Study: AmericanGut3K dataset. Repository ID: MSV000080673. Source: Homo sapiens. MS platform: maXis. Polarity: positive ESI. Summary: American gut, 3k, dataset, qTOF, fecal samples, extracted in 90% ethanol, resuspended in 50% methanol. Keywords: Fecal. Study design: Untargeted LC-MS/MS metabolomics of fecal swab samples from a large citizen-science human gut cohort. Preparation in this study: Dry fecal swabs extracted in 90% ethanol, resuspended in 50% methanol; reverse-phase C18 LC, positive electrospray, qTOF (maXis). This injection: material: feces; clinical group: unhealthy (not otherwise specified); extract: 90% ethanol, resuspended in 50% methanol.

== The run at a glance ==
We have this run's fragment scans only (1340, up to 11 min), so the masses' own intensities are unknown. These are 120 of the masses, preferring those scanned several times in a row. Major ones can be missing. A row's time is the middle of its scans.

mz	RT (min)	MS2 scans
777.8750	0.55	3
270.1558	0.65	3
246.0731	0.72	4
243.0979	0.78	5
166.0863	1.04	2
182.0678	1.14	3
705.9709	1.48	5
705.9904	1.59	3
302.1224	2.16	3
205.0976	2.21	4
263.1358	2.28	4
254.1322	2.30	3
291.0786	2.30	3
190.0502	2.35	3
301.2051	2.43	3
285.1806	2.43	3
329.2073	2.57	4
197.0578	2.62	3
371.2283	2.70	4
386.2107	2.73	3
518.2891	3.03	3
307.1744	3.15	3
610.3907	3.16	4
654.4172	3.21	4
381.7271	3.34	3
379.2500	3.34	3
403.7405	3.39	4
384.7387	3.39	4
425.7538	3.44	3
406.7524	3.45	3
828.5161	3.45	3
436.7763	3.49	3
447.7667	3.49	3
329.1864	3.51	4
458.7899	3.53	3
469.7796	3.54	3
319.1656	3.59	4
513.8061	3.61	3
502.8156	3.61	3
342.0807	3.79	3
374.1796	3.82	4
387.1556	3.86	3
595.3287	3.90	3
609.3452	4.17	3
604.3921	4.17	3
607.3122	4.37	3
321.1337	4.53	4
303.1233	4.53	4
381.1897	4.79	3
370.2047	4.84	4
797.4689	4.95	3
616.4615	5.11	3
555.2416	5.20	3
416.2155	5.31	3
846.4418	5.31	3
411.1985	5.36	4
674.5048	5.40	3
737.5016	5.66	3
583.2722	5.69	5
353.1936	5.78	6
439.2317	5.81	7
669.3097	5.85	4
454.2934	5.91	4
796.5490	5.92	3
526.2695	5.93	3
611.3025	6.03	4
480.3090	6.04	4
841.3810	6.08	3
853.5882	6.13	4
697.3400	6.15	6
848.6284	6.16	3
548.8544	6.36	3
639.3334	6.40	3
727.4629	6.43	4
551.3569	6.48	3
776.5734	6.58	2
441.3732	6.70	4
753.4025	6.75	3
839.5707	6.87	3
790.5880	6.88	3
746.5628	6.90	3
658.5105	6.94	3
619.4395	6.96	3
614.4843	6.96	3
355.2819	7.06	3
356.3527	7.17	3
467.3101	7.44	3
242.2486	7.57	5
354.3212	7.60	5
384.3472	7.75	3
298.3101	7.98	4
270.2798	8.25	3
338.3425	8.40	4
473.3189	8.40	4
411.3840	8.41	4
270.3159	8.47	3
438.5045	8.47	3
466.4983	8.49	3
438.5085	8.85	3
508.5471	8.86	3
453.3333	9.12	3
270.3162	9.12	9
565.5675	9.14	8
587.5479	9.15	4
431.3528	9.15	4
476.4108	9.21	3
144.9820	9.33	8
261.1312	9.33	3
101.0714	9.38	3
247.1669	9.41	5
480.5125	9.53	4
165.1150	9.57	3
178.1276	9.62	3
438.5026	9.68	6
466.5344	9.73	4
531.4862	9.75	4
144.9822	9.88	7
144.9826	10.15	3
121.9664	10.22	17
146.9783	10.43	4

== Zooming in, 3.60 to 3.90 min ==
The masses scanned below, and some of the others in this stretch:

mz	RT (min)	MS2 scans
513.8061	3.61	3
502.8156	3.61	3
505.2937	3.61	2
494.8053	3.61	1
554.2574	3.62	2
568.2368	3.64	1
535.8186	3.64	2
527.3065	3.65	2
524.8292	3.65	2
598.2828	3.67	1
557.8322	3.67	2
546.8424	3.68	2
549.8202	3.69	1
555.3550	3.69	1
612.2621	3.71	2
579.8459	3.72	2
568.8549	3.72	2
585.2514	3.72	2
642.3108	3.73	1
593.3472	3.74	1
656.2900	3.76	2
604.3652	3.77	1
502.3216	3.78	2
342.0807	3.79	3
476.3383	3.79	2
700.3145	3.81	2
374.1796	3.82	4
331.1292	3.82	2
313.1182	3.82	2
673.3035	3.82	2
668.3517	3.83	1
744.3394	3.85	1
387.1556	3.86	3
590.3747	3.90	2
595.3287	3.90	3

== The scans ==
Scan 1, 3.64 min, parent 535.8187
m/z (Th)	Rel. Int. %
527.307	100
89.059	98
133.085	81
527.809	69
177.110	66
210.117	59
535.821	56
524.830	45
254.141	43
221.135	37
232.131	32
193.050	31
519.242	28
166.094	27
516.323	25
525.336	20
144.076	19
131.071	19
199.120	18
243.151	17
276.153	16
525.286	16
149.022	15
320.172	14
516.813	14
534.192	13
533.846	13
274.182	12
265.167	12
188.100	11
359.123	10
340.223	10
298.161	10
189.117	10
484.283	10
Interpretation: Small ions: 144.076 C5H10N3O2+, 89.059 C4H9O2+.

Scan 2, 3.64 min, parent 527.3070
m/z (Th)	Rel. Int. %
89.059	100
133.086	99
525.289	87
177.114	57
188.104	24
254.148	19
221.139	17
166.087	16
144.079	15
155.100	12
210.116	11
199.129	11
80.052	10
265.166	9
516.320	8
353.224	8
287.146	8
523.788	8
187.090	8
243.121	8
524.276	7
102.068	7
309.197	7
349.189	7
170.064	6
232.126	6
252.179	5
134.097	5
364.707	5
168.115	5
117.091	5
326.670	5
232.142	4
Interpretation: Tentative composition C24H47O12+. This scan alone may not settle the call. Confidence 0.76.
Candidates for C24H46O12 [M+H]+, with the chance of each: C#COCCOCCOCCOCCOCCOCCOCCOCCOCCOCCOCCO 0.10; C=C(C)C(=O)OCCOCCOCCOCCOCCOCCOCCOCCOCCOCCO 0.05; other 0.85
Peak formulas, by exact mass: 265.166 C12H25O6+; 243.121 C12H19O5+; 221.139 C10H21O5+; 133.086 C6H13O3+; 117.091 C6H13O2+; 89.059 C4H9O2+

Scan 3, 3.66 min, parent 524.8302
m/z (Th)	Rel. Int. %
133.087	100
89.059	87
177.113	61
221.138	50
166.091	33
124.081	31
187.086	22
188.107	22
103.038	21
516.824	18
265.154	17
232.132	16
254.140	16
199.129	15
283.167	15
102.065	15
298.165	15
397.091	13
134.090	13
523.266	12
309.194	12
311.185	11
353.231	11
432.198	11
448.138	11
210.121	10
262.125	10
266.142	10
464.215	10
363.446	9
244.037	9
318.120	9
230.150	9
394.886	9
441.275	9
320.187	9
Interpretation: Small ions: 103.038 C4H7O3+, 102.065 C3H8N3O+, 89.059 C4H9O2+.

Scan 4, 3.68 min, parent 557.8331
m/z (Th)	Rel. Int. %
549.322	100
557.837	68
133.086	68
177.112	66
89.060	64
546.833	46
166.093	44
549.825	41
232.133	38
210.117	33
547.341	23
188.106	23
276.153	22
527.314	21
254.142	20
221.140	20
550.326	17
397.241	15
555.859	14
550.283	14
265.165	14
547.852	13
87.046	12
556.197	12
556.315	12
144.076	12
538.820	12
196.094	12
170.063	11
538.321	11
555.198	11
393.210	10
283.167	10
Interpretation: Small ions: 144.076 C5H10N3O2+, 89.060 C4H9O2+.

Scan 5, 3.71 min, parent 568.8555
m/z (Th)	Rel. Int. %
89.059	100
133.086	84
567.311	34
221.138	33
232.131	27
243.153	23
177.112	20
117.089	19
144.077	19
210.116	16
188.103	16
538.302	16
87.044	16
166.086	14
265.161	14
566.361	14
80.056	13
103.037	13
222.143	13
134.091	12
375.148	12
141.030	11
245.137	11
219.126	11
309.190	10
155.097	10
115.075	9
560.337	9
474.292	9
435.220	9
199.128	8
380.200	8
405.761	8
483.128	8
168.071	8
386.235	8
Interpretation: Small ions: 133.086 C6H13O3+, 115.075 C6H11O2+, 89.059 C4H9O2+, 87.044 C4H7O2+.

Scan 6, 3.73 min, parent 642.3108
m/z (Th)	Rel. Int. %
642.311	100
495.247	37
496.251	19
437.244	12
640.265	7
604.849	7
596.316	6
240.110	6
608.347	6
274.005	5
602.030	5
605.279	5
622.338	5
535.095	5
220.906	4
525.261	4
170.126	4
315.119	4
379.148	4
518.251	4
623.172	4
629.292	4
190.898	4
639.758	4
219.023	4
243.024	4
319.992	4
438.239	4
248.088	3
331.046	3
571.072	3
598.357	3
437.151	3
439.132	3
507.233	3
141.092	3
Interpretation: Neutral losses: C6H10O4 to 496.251. Small ions: 141.092 C8H13O2+.

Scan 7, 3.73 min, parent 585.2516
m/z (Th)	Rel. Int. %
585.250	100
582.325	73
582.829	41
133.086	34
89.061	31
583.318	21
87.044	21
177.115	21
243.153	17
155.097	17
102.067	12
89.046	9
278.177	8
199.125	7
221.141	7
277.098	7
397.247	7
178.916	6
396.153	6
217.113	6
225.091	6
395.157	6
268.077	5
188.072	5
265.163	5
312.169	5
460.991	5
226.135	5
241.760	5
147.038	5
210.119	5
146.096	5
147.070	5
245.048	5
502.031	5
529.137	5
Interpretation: Small ions: 146.096 C10H12N+, 87.044 C4H7O2+.

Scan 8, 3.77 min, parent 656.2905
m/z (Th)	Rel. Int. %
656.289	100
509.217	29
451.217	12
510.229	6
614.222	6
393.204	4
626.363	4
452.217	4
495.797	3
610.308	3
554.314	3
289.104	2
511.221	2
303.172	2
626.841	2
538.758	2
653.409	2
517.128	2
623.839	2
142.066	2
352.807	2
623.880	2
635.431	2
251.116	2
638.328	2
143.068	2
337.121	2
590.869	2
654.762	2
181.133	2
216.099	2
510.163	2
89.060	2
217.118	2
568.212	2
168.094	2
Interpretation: Neutral losses: C6H10O4 to 510.229. Small ions: 142.066 C10H8N+, 89.060 C4H9O2+.

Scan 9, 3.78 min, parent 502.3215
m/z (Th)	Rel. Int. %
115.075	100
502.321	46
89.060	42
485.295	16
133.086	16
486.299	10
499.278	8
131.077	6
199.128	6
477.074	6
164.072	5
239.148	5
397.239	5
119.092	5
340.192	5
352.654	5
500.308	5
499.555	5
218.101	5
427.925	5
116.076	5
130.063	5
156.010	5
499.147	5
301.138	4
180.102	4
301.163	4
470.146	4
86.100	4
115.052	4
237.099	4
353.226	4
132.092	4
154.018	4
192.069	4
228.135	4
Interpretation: Ion formula C22H48NO11+; adduct and structure open. Confidence 0.93.
Peak formulas, by exact mass: 502.321 precursor; 485.295 C22H45O11+; 239.148 C10H23O6+; 218.101 C9H16NO5+; 180.102 C10H14NO2+; 133.086 C6H13O3+; 115.075 C6H11O2+; 89.060 C4H9O2+

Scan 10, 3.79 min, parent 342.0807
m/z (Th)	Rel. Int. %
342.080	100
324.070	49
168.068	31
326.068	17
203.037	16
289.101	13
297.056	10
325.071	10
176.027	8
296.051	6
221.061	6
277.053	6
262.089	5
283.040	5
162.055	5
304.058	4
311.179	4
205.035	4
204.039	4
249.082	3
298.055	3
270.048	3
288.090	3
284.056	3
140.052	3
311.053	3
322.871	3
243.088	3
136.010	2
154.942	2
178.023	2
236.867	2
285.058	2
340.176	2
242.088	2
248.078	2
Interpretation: [M+H]+ of C18H13ClFN3O, probably alpha-Hydroxymidazolam, OCc1ncc2n1-c1ccc(Cl)cc1C(c1ccccc1F)=NC2. Confidence 0.88. Class: Benzodiazepines.
Candidates for C18H13ClFN3O [M+H]+, with the chance of each: alpha-Hydroxymidazolam, OCc1ncc2n1-c1ccc(Cl)cc1C(c1ccccc1F)=NC2 0.88; other 0.12
Peak formulas, by exact mass: 342.080 precursor; 324.070 C18H12ClFN3+; 298.055 C16H10ClFN3+; 296.051 C17H10ClFN2+•; 289.101 C18H12FN3+•; 285.058 C16H11ClFN2+; 284.056 C15H11ClN3O+; 270.048 C16H10ClFN+; 262.089 C17H11FN2+•; 249.082 C16H10FN2+; 221.061 C12H12ClNO+•; 168.068 C11H8N2+•

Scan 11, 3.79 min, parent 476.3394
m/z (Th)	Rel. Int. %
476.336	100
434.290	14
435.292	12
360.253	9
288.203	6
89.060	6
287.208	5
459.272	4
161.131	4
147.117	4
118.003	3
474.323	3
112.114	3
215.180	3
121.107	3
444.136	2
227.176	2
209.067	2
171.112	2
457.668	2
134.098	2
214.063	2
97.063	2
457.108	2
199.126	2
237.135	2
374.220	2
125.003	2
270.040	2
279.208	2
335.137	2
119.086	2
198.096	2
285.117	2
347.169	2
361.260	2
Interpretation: Neutral losses: C3H6 to 434.290. Small ions: 147.117 C11H15+, 89.060 C4H9O2+.

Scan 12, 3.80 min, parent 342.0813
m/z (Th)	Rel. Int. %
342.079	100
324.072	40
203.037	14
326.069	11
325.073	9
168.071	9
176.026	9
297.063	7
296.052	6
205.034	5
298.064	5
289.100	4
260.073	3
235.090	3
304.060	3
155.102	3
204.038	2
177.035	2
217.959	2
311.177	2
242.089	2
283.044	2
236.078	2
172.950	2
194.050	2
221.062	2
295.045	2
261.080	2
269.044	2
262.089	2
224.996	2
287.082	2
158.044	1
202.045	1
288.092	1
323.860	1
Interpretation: Tentative composition C18H14ClFN3O+. This scan alone may not settle the call.

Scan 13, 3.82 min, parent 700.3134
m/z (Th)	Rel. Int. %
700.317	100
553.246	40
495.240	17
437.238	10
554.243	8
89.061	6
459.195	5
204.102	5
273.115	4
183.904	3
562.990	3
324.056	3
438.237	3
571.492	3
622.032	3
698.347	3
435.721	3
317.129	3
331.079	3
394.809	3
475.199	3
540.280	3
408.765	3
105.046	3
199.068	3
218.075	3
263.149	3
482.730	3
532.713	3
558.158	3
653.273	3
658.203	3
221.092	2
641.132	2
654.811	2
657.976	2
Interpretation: Candidate ion formulas, none certain: C40H46NO10+ 0.17.

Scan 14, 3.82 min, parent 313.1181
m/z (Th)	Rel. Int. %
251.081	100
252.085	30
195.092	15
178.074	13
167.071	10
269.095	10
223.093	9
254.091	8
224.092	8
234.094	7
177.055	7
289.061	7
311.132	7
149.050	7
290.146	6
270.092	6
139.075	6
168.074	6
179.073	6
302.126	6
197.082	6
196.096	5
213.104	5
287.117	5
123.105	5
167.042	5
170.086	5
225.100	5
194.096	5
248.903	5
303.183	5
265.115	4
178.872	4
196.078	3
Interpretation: C17H17N2O4+; most likely C17H16N2O4 as [M+H]+. No structure assigned. Confidence 0.83.
Peak formulas, by exact mass: 251.081 C15H11N2O2+; 224.092 C11H14NO4+; 195.092 C13H11N2+; 194.096 C14H12N+; 178.074 C9H10N2O2+•; 177.055 C10H9O3+; 167.071 C9H11O3+; 139.075 C8H11O2+

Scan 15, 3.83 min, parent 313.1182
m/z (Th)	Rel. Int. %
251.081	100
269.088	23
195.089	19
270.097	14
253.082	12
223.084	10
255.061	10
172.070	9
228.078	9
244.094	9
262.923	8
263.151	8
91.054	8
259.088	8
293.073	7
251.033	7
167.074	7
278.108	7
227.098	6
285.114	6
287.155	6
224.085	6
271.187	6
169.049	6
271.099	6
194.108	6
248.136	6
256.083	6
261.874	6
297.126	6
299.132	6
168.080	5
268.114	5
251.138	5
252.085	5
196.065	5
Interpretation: Tentative composition C17H17N2O4+. Confidence 0.60.
Peak formulas, by exact mass: 251.081 C15H11N2O2+; 223.084 C11H13NO4+•; 195.089 C10H13NO3+•; 169.049 C8H9O4+; 168.080 C12H10N+; 91.054 C7H7+

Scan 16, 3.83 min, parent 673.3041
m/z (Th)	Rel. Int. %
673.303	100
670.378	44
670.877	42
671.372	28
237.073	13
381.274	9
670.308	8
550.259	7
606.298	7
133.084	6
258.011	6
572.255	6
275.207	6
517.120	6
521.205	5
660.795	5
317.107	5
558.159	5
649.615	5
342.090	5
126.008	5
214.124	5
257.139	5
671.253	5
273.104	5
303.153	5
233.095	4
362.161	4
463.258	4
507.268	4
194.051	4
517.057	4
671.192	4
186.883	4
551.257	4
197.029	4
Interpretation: Ion formula C30H50NaO15+; adduct and structure open. This ion alone may not settle the call.

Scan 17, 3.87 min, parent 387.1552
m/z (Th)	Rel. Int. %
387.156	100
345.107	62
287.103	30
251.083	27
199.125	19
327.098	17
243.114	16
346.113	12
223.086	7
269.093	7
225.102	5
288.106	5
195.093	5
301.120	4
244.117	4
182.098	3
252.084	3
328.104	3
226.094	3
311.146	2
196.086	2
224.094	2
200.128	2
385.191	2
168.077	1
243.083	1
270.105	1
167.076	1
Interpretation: C20H23N2O6+; most likely C20H22N2O6 as [M+H]+. No structure assigned. Confidence 0.95. Class: Benzene and substituted derivatives.
Peak formulas, by exact mass: 387.156 precursor; 345.107 C17H17N2O6+; 327.098 C17H15N2O5+; 287.103 C15H15N2O4+; 269.093 C15H13N2O3+; 225.102 C14H13N2O+; 223.086 C14H11N2O+

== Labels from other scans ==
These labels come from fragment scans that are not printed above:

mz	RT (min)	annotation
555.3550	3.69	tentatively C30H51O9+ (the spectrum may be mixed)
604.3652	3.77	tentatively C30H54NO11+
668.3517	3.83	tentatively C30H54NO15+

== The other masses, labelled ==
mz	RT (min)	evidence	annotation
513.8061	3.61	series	likely a PEG-type polymer or detergent, in a series with steps of C2H4O
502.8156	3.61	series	likely a PEG-type polymer or detergent, in a series with steps of C2H4O
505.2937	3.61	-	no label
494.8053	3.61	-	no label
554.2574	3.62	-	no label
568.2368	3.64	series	likely a PEG-type polymer or detergent, in a series with steps of C2H4O
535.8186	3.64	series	likely a PEG-type polymer or detergent, in a series with steps of C2H4O
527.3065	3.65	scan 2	tentatively C24H47O12+
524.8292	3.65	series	likely a PEG-type polymer or detergent, in a series with steps of C2H4O
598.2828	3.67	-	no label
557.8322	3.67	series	likely a PEG-type polymer or detergent, in a series with steps of C2H4O
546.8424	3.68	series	likely a PEG-type polymer or detergent, in a series with steps of C2H4O
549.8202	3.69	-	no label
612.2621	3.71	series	likely a PEG-type polymer or detergent, in a series with steps of C2H4O
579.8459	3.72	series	likely a PEG-type polymer or detergent, in a series with steps of C2H4O
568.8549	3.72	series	likely a PEG-type polymer or detergent, in a series with steps of C2H4O
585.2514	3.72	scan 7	no label
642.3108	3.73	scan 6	no label
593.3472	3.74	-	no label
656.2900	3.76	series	likely a PEG-type polymer or detergent, in a series with steps of C2H4O
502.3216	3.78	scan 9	C22H48NO11+
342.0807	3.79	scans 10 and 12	likely alpha-Hydroxymidazolam, C18H13ClFN3O [M+H]+
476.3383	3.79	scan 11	no label
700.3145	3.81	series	likely a PEG-type polymer or detergent, in a series with steps of C2H4O
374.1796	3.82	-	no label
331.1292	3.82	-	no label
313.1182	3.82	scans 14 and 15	probably C17H16N2O4 [M+H]+
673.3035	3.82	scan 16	probably C30H50NaO15+
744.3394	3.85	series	likely a PEG-type polymer or detergent, in a series with steps of C2H4O
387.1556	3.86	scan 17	probably C20H22N2O6 [M+H]+
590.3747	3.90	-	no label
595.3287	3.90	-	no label